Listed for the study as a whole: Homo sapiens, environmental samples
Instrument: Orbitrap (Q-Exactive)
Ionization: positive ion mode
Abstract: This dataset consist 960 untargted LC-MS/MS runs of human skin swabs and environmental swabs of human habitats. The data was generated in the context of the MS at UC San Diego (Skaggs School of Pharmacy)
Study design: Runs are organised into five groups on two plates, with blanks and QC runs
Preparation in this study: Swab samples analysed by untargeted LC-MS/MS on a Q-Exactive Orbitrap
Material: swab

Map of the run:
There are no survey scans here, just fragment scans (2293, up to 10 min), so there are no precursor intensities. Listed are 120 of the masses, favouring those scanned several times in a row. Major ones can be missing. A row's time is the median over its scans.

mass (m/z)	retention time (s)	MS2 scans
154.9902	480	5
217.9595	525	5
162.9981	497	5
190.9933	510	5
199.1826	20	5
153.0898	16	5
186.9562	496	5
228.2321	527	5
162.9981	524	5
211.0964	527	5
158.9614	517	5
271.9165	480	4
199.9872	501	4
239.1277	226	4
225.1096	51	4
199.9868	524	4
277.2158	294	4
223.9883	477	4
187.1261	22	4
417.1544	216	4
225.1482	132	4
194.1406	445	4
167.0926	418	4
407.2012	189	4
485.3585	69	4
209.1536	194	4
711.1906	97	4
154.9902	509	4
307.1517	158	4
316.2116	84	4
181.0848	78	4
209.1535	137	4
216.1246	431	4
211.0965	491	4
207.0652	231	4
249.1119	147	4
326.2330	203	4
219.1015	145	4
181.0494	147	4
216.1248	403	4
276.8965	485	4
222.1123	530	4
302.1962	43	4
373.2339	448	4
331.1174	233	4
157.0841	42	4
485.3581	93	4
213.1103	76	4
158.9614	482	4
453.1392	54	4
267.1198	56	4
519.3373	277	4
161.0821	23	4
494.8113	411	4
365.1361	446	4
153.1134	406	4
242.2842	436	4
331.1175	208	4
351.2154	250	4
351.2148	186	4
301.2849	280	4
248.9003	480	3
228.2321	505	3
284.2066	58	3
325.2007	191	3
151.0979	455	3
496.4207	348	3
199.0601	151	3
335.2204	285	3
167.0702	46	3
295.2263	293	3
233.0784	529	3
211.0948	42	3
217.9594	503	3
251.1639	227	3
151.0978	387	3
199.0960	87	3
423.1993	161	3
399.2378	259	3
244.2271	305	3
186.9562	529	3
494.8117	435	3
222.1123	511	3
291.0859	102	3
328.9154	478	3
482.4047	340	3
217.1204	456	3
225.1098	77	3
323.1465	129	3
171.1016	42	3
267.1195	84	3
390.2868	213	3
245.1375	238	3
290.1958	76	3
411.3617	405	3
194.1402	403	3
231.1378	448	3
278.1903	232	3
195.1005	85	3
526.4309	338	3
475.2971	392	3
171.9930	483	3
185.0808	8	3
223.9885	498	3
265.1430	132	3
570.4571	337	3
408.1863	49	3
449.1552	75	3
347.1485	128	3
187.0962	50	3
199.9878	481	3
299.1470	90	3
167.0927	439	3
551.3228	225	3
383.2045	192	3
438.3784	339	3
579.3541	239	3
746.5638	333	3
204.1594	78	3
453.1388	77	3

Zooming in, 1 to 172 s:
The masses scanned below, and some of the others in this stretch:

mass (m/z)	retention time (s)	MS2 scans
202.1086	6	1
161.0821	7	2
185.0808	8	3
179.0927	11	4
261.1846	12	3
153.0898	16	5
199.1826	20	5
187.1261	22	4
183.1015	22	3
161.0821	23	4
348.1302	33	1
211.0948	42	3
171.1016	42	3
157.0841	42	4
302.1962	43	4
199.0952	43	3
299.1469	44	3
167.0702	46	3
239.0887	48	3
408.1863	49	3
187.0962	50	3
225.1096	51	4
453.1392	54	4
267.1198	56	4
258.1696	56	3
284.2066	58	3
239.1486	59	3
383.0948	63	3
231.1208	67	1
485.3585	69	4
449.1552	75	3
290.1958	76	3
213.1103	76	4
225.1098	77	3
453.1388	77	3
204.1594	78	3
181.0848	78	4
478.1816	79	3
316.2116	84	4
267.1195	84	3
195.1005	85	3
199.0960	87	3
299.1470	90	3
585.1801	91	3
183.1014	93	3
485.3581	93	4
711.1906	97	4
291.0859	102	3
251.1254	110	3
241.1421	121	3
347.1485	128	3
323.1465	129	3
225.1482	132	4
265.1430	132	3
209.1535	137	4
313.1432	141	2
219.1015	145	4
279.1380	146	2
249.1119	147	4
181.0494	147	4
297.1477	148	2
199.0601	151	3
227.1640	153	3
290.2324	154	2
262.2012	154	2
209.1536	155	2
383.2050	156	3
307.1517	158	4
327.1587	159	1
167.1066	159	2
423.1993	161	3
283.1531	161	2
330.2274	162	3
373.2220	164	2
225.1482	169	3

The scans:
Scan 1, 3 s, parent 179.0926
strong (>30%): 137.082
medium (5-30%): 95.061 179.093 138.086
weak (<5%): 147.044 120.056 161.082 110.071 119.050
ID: Ion formula C8H11N4O+; adduct and structure open. Confidence 1.00.
Peaks: m/z 179.093 C8H11N4O+ (precursor); m/z 137.082 C6H9N4+ (C2H2O lost); m/z 95.061 C5H7N2+ (C3H4N2O lost)

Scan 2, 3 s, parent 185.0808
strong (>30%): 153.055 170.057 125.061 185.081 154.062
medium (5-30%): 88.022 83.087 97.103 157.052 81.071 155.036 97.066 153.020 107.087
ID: Ion C9H13O4+, likely [M+H]+ of C9H12O4; structure open. Confidence 0.99. Likely class: Phenols.
Peaks: m/z 185.081 C9H13O4+ (precursor); m/z 170.057 C8H10O4+•; m/z 154.062 C8H10O3+•; m/z 153.055 C8H9O3+ (CH4O lost)

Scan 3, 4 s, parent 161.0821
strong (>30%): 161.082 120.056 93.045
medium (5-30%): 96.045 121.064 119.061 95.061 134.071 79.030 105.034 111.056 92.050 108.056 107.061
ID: Ion formula C8H9N4+; adduct and structure open. Confidence 0.97.
Peaks: m/z 161.082 C8H9N4+ (precursor); m/z 134.071 C7H8N3+ (HCN lost); m/z 121.064 C6H7N3+•; m/z 120.056 C6H6N3+ (C2H3N lost); m/z 119.061 C7H7N2+ (CH2N2 lost); m/z 108.056 C5H6N3+ (C3H3N lost); m/z 107.061 C6H7N2+ (C2H2N2 lost); m/z 95.061 C5H7N2+ (C3H2N2 lost); m/z 93.045 C5H5N2+ (C3H4N2 lost); m/z 92.050 C6H6N+ (C2H3N3 lost); m/z 79.030 C4H3N2+ (C4H6N2 lost)

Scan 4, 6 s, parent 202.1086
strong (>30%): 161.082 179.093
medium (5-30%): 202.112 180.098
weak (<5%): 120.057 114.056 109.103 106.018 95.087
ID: Ion formula C10H12N5+; adduct and structure open. Confidence 0.99.
Peaks: m/z 161.082 C8H9N4+ (C2H3N lost)

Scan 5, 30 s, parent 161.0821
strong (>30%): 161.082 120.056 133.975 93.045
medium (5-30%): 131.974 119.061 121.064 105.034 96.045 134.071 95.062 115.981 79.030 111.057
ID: Ion formula C8H9N4+; adduct and structure open. Confidence 0.99.
Peaks: m/z 161.082 C8H9N4+ (precursor); m/z 134.071 C7H8N3+ (HCN lost); m/z 121.064 C6H7N3+•; m/z 120.056 C6H6N3+ (C2H3N lost); m/z 119.061 C7H7N2+ (CH2N2 lost); m/z 93.045 C5H5N2+ (C3H4N2 lost); m/z 79.030 C4H3N2+ (C4H6N2 lost)

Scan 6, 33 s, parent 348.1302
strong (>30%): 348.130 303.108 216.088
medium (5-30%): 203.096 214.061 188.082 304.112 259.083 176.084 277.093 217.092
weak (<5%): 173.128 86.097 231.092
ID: Kinetin Riboside, OCC1OC(n2cnc3c(NCc4ccco4)ncnc32)C(O)C1O or a close isomer (C15H17N5O5, [M+H]+). Confidence 0.91.
Peaks: m/z 348.130 C15H18N5O5+ (precursor); m/z 303.108 C14H15N4O4+ (CH3NO lost); m/z 277.093 C12H13N4O4+ (C3H5NO lost); m/z 259.083 C12H11N4O3+ (C3H7NO2 lost); m/z 216.088 C10H10N5O+; m/z 214.061 C11H8N3O2+; m/z 188.082 C10H10N3O+; m/z 176.084 C11H12O2+•; m/z 86.097 C5H12N+
Chance of each structure for C15H17N5O5 [M+H]+: Kinetin Riboside, OCC1OC(n2cnc3c(NCc4ccco4)ncnc32)C(O)C1O: 0.48; CC#Cc1nc(N)c2c(C(N)=O)cn(C3OC(CO)C(O)C3O)c2n1: 0.06; none of these: 0.46

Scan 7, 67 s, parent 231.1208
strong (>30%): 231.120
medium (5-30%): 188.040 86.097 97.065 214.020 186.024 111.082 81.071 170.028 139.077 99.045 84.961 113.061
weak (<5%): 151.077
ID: By mass alone: 86.097 C5H12N+.

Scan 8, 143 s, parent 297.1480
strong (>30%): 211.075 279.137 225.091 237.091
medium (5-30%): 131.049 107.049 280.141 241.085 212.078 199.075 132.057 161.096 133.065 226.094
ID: Ion formula C19H21O3+; adduct and structure open. Confidence 1.00.
Peaks: m/z 279.137 C19H19O2+ (H2O lost); m/z 241.085 C15H13O3+ (C4H8 lost); m/z 237.091 C16H13O2+ (C3H8O lost); m/z 225.091 C15H13O2+ (C4H8O lost); m/z 211.075 C14H11O2+ (C5H10O lost); m/z 199.075 C13H11O2+ (C6H10O lost); m/z 161.096 C11H13O+; m/z 133.065 C9H9O+; m/z 132.057 C9H8O+•; m/z 131.049 C9H7O+; m/z 107.049 C7H7O+

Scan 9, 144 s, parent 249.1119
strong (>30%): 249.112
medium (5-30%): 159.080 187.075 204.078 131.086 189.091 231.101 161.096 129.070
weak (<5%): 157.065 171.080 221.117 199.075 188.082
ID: Ion formula C14H17O4+; adduct and structure open. Possibly formed in the source. Confidence 1.00.
Peaks: m/z 249.112 C14H17O4+ (precursor); m/z 231.101 C14H15O3+ (H2O lost); m/z 221.117 C13H17O3+ (CO lost); m/z 204.078 C12H12O3+•; m/z 199.075 C13H11O2+; m/z 189.091 C12H13O2+ (C2H4O2 lost); m/z 187.075 C12H11O2+ (C2H6O2 lost); m/z 171.080 C12H11O+ (C2H6O3 lost); m/z 161.096 C11H13O+ (C3H4O3 lost); m/z 159.080 C11H11O+ (C3H6O3 lost); m/z 157.065 C11H9O+ (C3H8O3 lost); m/z 131.086 C10H11+; m/z 129.070 C10H9+

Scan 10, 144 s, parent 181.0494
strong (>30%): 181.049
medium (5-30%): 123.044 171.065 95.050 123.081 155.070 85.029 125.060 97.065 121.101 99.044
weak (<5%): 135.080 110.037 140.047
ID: Ion formula C9H9O4+; adduct and structure open. Possibly formed in the source. Confidence 1.00.
Peaks: m/z 181.049 C9H9O4+ (precursor); m/z 140.047 C7H8O3+•; m/z 125.060 C7H9O2+ (C2O2 lost); m/z 123.044 C7H7O2+ (C2H2O2 lost); m/z 110.037 C6H6O2+•; m/z 99.044 C5H7O2+ (C4H2O2 lost); m/z 97.065 C6H9O+ (C3O3 lost); m/z 95.050 C6H7O+ (C3H2O3 lost); m/z 85.029 C4H5O2+ (C5H4O2 lost)

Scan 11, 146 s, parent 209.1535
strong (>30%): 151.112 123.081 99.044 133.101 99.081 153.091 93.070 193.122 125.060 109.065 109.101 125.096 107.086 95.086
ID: Ion formula C13H21O2+; adduct and structure open. Confidence 1.00.
Peaks: m/z 193.122 C12H17O2+ (CH4 lost); m/z 153.091 C9H13O2+ (C4H8 lost); m/z 151.112 C10H15O+ (C3H6O lost); m/z 133.101 C10H13+ (C3H8O2 lost); m/z 125.060 C7H9O2+ (C6H12 lost); m/z 109.101 C8H13+; m/z 109.065 C7H9O+; m/z 107.086 C8H11+; m/z 99.081 C6H11O+; m/z 99.044 C5H7O2+; m/z 95.086 C7H11+; m/z 93.070 C7H9+

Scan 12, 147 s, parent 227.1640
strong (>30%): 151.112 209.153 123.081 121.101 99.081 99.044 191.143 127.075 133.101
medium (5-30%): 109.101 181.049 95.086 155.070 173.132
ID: Ion C13H23O3+, likely [M+H]+ of C13H22O3; structure open. Confidence 0.98.
Peaks: m/z 209.153 C13H21O2+ (H2O lost); m/z 191.143 C13H19O+ (2 H2O lost); m/z 173.132 C13H17+ (3 H2O lost); m/z 155.070 C8H11O3+ (C5H12 lost); m/z 151.112 C10H15O+ (C3H8O2 lost); m/z 133.101 C10H13+; m/z 127.075 C7H11O2+; m/z 109.101 C8H13+; m/z 99.081 C6H11O+; m/z 99.044 C5H7O2+; m/z 95.086 C7H11+

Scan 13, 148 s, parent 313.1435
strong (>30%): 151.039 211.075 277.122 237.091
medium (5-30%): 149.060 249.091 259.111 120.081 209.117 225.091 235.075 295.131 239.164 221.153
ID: The ion is best explained as C19H21O4+.
Peaks: m/z 277.122 C19H17O2+ (2 H2O lost); m/z 259.111 C19H15O+ (3 H2O lost); m/z 249.091 C17H13O2+; m/z 237.091 C16H13O2+ (C3H8O2 lost); m/z 235.075 C16H11O2+; m/z 225.091 C15H13O2+ (C4H8O2 lost); m/z 211.075 C14H11O2+; m/z 209.117 C12H17O3+; m/z 151.039 C8H7O3+; m/z 149.060 C9H9O2+

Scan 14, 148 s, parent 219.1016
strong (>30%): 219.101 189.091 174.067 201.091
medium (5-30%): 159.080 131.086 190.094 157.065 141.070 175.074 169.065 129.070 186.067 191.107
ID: Ion formula C13H15O3+; adduct and structure open. Confidence 1.00.
Peaks: m/z 219.101 C13H15O3+ (precursor); m/z 201.091 C13H13O2+ (H2O lost); m/z 191.107 C12H15O2+ (CO lost); m/z 189.091 C12H13O2+ (CH2O lost); m/z 186.067 C12H10O2+•; m/z 174.067 C11H10O2+•; m/z 169.065 C12H9O+; m/z 159.080 C11H11O+ (C2H4O2 lost); m/z 157.065 C11H9O+ (C2H6O2 lost); m/z 141.070 C11H9+ (C2H6O3 lost); m/z 131.086 C10H11+ (C3H4O3 lost); m/z 129.070 C10H9+ (C3H6O3 lost)

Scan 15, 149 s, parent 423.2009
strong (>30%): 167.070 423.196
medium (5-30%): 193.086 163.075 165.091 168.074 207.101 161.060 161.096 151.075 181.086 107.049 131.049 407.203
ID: Best formula C22H30O8 as [M+H]+; not identified further.
Peaks: m/z 207.101 C12H15O3+; m/z 193.086 C11H13O3+; m/z 181.086 C10H13O3+; m/z 167.070 C9H11O3+; m/z 165.091 C10H13O2+; m/z 163.075 C10H11O2+; m/z 161.096 C11H13O+; m/z 161.060 C10H9O2+; m/z 151.075 C9H11O2+; m/z 131.049 C9H7O+; m/z 107.049 C7H7O+

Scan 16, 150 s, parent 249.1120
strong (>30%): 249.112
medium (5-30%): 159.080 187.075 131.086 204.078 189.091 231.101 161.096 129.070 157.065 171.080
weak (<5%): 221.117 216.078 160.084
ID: Ion formula C14H17O4+; adduct and structure open. Confidence 1.00.
Peaks: m/z 249.112 C14H17O4+ (precursor); m/z 231.101 C14H15O3+ (H2O lost); m/z 221.117 C13H17O3+ (CO lost); m/z 216.078 C13H12O3+•; m/z 204.078 C12H12O3+•; m/z 189.091 C12H13O2+ (C2H4O2 lost); m/z 187.075 C12H11O2+ (C2H6O2 lost); m/z 171.080 C12H11O+ (C2H6O3 lost); m/z 161.096 C11H13O+ (C3H4O3 lost); m/z 159.080 C11H11O+ (C3H6O3 lost); m/z 157.065 C11H9O+ (C3H8O3 lost); m/z 131.086 C10H11+; m/z 129.070 C10H9+

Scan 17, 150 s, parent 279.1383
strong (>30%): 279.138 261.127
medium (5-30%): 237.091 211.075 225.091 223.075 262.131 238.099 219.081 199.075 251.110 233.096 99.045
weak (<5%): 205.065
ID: Ion formula C19H19O2+; adduct and structure open. Confidence 1.00.
Peaks: m/z 279.138 C19H19O2+ (precursor); m/z 261.127 C19H17O+ (H2O lost); m/z 238.099 C16H14O2+•; m/z 237.091 C16H13O2+ (C3H6 lost); m/z 233.096 C17H13O+ (C2H6O lost); m/z 225.091 C15H13O2+ (C4H6 lost); m/z 223.075 C15H11O2+ (C4H8 lost); m/z 219.081 C16H11O+ (C3H8O lost); m/z 211.075 C14H11O2+ (C5H8 lost); m/z 205.065 C15H9O+ (C4H10O lost); m/z 199.075 C13H11O2+ (C6H8 lost)

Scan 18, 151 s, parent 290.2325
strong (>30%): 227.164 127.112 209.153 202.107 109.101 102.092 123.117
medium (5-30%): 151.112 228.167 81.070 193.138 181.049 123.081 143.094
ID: Ion formula C15H32NO4+; adduct and structure open. Confidence 0.96.
Peaks: m/z 227.164 C13H23O3+; m/z 209.153 C13H21O2+; m/z 151.112 C10H15O+; m/z 127.112 C8H15O+; m/z 123.117 C9H15+; m/z 109.101 C8H13+; m/z 81.070 C6H9+

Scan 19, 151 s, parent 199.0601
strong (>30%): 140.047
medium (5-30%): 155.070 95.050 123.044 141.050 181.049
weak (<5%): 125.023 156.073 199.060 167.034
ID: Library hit: Syringic acid; C9H10O5; [M+H]+; COc1cc(C(=O)O)cc(OC)c1O.
Peaks: m/z 199.060 C9H11O5+ (precursor); m/z 181.049 C9H9O4+ (H2O lost); m/z 167.034 C8H7O4+ (CH4O lost); m/z 155.070 C8H11O3+ (CO2 lost); m/z 140.047 C7H8O3+•; m/z 125.023 C6H5O3+ (C3H6O2 lost); m/z 123.044 C7H7O2+ (C2H4O3 lost); m/z 95.050 C6H7O+

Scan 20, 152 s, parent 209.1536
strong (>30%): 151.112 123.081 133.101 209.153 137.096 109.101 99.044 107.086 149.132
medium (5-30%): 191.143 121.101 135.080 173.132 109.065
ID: Appears at about the same time as scan 12, and the two masses fit one molecule, C13H22O3, as [M+H]+ there and [M+H-H2O]+ here. So this ion is probably C13H21O2+.
Peaks: m/z 209.153 C13H21O2+ (precursor); m/z 191.143 C13H19O+ (H2O lost); m/z 173.132 C13H17+ (2 H2O lost); m/z 151.112 C10H15O+ (C3H6O lost); m/z 149.132 C11H17+ (C2H4O2 lost); m/z 137.096 C9H13O+ (C4H8O lost); m/z 133.101 C10H13+ (C3H8O2 lost); m/z 109.101 C8H13+; m/z 109.065 C7H9O+; m/z 107.086 C8H11+; m/z 99.044 C5H7O2+

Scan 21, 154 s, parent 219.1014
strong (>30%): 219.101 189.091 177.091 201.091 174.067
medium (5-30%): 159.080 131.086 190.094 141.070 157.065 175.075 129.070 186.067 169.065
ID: Ion formula C13H15O3+; adduct and structure open. Possibly formed in the source. Confidence 1.00.
Peaks: m/z 219.101 C13H15O3+ (precursor); m/z 201.091 C13H13O2+ (H2O lost); m/z 189.091 C12H13O2+ (CH2O lost); m/z 186.067 C12H10O2+•; m/z 177.091 C11H13O2+ (C2H2O lost); m/z 175.075 C11H11O2+ (C2H4O lost); m/z 174.067 C11H10O2+•; m/z 169.065 C12H9O+; m/z 159.080 C11H11O+ (C2H4O2 lost); m/z 157.065 C11H9O+ (C2H6O2 lost); m/z 141.070 C11H9+ (C2H6O3 lost); m/z 131.086 C10H11+ (C3H4O3 lost); m/z 129.070 C10H9+ (C3H6O3 lost)

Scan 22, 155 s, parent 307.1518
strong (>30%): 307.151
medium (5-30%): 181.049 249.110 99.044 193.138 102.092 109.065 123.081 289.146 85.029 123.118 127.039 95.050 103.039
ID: Ion C15H24NaO5+, likely [M+Na]+ of C15H24O5; structure open. Confidence 0.93.
Peaks: m/z 307.151 C15H24NaO5+ (precursor); m/z 249.110 C12H18NaO4+ (C3H6O lost); m/z 181.049 C9H9O4+; m/z 127.039 C6H7O3+; m/z 109.065 C7H9O+; m/z 103.039 C4H7O3+; m/z 99.044 C5H7O2+; m/z 95.050 C6H7O+; m/z 85.029 C4H5O2+

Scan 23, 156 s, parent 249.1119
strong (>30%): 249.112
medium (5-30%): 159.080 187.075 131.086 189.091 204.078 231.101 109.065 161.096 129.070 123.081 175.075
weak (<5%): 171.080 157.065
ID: Ion formula C14H17O4+; adduct and structure open. Confidence 1.00.
Peaks: m/z 249.112 C14H17O4+ (precursor); m/z 231.101 C14H15O3+ (H2O lost); m/z 204.078 C12H12O3+•; m/z 189.091 C12H13O2+ (C2H4O2 lost); m/z 187.075 C12H11O2+ (C2H6O2 lost); m/z 175.075 C11H11O2+ (C3H6O2 lost); m/z 171.080 C12H11O+ (C2H6O3 lost); m/z 161.096 C11H13O+ (C3H4O3 lost); m/z 159.080 C11H11O+ (C3H6O3 lost); m/z 157.065 C11H9O+ (C3H8O3 lost); m/z 131.086 C10H11+; m/z 129.070 C10H9+; m/z 109.065 C7H9O+

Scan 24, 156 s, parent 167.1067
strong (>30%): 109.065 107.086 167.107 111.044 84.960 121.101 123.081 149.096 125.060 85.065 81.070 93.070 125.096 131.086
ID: Ion formula C10H15O2+; adduct and structure open. Confidence 1.00.
Peaks: m/z 167.107 C10H15O2+ (precursor); m/z 149.096 C10H13O+ (H2O lost); m/z 131.086 C10H11+ (2 H2O lost); m/z 125.060 C7H9O2+ (C3H6 lost); m/z 111.044 C6H7O2+ (C4H8 lost); m/z 109.065 C7H9O+ (C3H6O lost); m/z 107.086 C8H11+ (C2H4O2 lost); m/z 93.070 C7H9+ (C3H6O2 lost); m/z 85.065 C5H9O+ (C5H6O lost); m/z 81.070 C6H9+ (C4H6O2 lost)

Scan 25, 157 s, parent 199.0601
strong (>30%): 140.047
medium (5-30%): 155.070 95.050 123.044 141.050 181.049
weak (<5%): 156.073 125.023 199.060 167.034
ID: C9H10O5, seen as [M+H]+. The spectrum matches Syringic acid, COc1cc(C(=O)O)cc(OC)c1O (MSI level 2).
Peaks: m/z 199.060 C9H11O5+ (precursor); m/z 181.049 C9H9O4+ (H2O lost); m/z 167.034 C8H7O4+ (CH4O lost); m/z 155.070 C8H11O3+ (CO2 lost); m/z 140.047 C7H8O3+•; m/z 125.023 C6H5O3+ (C3H6O2 lost); m/z 123.044 C7H7O2+ (C2H4O3 lost); m/z 95.050 C6H7O+

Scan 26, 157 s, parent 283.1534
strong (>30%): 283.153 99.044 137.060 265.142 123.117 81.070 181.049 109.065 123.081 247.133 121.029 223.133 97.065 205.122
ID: Ion C15H23O5+, likely [M+H]+ of C15H22O5; structure open. Confidence 0.99.
Peaks: m/z 283.153 C15H23O5+ (precursor); m/z 247.133 C15H19O3+ (2 H2O lost); m/z 223.133 C13H19O3+ (C2H4O2 lost); m/z 205.122 C13H17O2+ (C2H6O3 lost); m/z 181.049 C9H9O4+; m/z 137.060 C8H9O2+; m/z 123.117 C9H15+; m/z 121.029 C7H5O2+; m/z 109.065 C7H9O+; m/z 99.044 C5H7O2+; m/z 97.065 C6H9O+; m/z 81.070 C6H9+
Chance of each structure for C15H22O5 [M+H]+: artemisinin, CC1CCC2C(C)C(=O)OC3OC4(C)CCC1C32OO4: 0.46; CC1CCC23OOC(C)(O2)C2OC3(C1)C(C)C(=O)C2C: 0.08; 2,5,8,11,14-Pentadecanepentone, CC(=O)CCC(=O)CCC(=O)CCC(=O)CCC(C)=O: 0.07; none of these: 0.39

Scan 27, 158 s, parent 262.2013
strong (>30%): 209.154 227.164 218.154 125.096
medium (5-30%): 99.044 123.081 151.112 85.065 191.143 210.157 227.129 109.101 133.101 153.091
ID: Ion C13H28NO4+, likely [M+NH4]+ of C13H24O4; structure open. Confidence 0.95.
Peaks: m/z 227.164 C13H23O3+ (H2O + NH3 lost); m/z 209.154 C13H21O2+ (2 H2O + NH3 lost); m/z 191.143 C13H19O+; m/z 151.112 C10H15O+; m/z 133.101 C10H13+; m/z 109.101 C8H13+; m/z 99.044 C5H7O2+; m/z 85.065 C5H9O+

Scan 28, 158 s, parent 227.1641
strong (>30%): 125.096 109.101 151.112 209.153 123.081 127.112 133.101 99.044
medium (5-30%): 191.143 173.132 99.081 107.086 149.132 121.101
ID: Elutes with scan 27, and together they fit one molecule, C13H24O4, as [M+NH4]+ there and [M+H-H2O]+ here. That would make the ion C13H23O3+.
Peaks: m/z 209.153 C13H21O2+ (H2O lost); m/z 191.143 C13H19O+ (2 H2O lost); m/z 173.132 C13H17+ (3 H2O lost); m/z 151.112 C10H15O+ (C3H8O2 lost); m/z 149.132 C11H17+ (C2H6O3 lost); m/z 133.101 C10H13+; m/z 127.112 C8H15O+; m/z 109.101 C8H13+; m/z 107.086 C8H11+; m/z 99.081 C6H11O+; m/z 99.044 C5H7O2+

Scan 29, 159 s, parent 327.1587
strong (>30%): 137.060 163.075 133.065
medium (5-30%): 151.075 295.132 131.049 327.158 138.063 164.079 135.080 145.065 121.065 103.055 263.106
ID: Ion formula C20H23O4+; adduct and structure open. Confidence 1.00.
Peaks: m/z 327.158 C20H23O4+ (precursor); m/z 295.132 C19H19O3+ (CH4O lost); m/z 263.106 C18H15O2+; m/z 163.075 C10H11O2+; m/z 151.075 C9H11O2+; m/z 145.065 C10H9O+; m/z 137.060 C8H9O2+; m/z 133.065 C9H9O+; m/z 131.049 C9H7O+; m/z 121.065 C8H9O+; m/z 103.055 C8H7+

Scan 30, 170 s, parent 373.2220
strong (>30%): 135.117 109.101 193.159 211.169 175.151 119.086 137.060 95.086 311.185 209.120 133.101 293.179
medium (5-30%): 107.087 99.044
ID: Ion C19H33O7+, likely [M+H]+ of C19H32O7; structure open. Confidence 0.97.
Peaks: m/z 311.185 C17H27O5+ (C2H6O2 lost); m/z 211.169 C13H23O2+; m/z 193.159 C13H21O+; m/z 137.060 C8H9O2+; m/z 135.117 C10H15+; m/z 133.101 C10H13+; m/z 119.086 C9H11+; m/z 109.101 C8H13+; m/z 99.044 C5H7O2+; m/z 95.086 C7H11+

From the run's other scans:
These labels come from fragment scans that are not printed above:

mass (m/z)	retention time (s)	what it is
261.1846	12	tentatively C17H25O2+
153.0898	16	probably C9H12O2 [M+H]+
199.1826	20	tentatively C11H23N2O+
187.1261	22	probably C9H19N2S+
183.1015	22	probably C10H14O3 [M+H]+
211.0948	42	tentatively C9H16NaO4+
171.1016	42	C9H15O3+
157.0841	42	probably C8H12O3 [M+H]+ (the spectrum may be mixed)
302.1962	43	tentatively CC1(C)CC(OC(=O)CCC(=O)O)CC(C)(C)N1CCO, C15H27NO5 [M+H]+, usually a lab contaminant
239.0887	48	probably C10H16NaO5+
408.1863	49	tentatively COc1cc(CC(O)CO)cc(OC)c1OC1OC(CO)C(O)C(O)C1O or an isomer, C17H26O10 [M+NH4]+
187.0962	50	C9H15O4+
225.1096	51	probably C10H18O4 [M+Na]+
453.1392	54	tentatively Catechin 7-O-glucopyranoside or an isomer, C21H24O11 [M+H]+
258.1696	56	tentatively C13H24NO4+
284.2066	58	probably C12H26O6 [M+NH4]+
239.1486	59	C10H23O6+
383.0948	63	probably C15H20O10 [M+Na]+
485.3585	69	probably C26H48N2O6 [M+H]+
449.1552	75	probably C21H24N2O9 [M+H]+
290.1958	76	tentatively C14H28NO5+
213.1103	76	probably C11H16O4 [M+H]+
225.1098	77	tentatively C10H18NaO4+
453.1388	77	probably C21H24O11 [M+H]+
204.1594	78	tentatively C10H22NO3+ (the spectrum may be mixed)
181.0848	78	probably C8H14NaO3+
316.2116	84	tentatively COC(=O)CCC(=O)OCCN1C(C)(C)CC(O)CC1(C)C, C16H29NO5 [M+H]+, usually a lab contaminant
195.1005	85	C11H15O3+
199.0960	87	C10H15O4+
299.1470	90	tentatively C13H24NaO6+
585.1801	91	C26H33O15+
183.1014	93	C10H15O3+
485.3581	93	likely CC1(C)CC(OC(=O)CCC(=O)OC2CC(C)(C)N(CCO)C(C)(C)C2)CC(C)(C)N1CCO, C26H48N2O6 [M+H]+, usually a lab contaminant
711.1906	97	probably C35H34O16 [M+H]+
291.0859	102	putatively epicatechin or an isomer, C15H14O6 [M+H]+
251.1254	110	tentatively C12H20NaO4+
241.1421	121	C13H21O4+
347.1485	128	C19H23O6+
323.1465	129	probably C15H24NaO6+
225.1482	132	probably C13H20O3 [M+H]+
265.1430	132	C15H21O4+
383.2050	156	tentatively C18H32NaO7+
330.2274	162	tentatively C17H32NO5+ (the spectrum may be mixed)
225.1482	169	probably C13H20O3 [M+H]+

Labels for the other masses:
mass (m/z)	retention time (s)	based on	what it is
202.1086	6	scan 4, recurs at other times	C10H12N5+ (perhaps background, or a peak's tail)
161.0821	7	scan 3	C8H9N4+
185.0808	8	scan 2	probably C9H12O4 [M+H]+
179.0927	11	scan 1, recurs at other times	C8H11N4O+ (perhaps background, or a peak's tail)
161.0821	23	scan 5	C8H9N4+
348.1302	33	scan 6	Kinetin Riboside or an isomer, C15H17N5O5 [M+H]+
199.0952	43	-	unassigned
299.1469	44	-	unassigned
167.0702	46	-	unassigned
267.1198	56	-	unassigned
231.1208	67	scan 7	unassigned
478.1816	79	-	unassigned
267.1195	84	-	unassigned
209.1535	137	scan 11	C13H21O2+
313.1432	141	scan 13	C19H21O4+
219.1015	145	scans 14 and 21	C13H15O3+
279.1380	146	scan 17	C19H19O2+
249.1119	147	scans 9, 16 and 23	C14H17O4+
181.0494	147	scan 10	C9H9O4+
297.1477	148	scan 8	C19H21O3+
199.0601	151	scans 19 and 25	putatively Syringic acid, C9H10O5 [M+H]+
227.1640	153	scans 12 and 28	probably C13H22O3 [M+H]+
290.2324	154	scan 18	C15H32NO4+
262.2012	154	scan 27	probably C13H24O4 [M+NH4]+
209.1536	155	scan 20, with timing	probably [M+H-H2O]+ of the molecule that gives 227.1640 (C13H22O3)
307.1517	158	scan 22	probably C15H24O5 [M+Na]+
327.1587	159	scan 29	C20H23O4+
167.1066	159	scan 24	C10H15O2+
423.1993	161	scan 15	probably C22H30O8 [M+H]+
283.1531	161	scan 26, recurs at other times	probably C15H22O5 [M+H]+ (perhaps background, or a peak's tail)
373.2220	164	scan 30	probably C19H32O7 [M+H]+

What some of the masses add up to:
- At 153 s, 2 masses probably come from one molecule, C13H22O3: 227.1640 [M+H]+ and 209.1536 [M+H-H2O]+.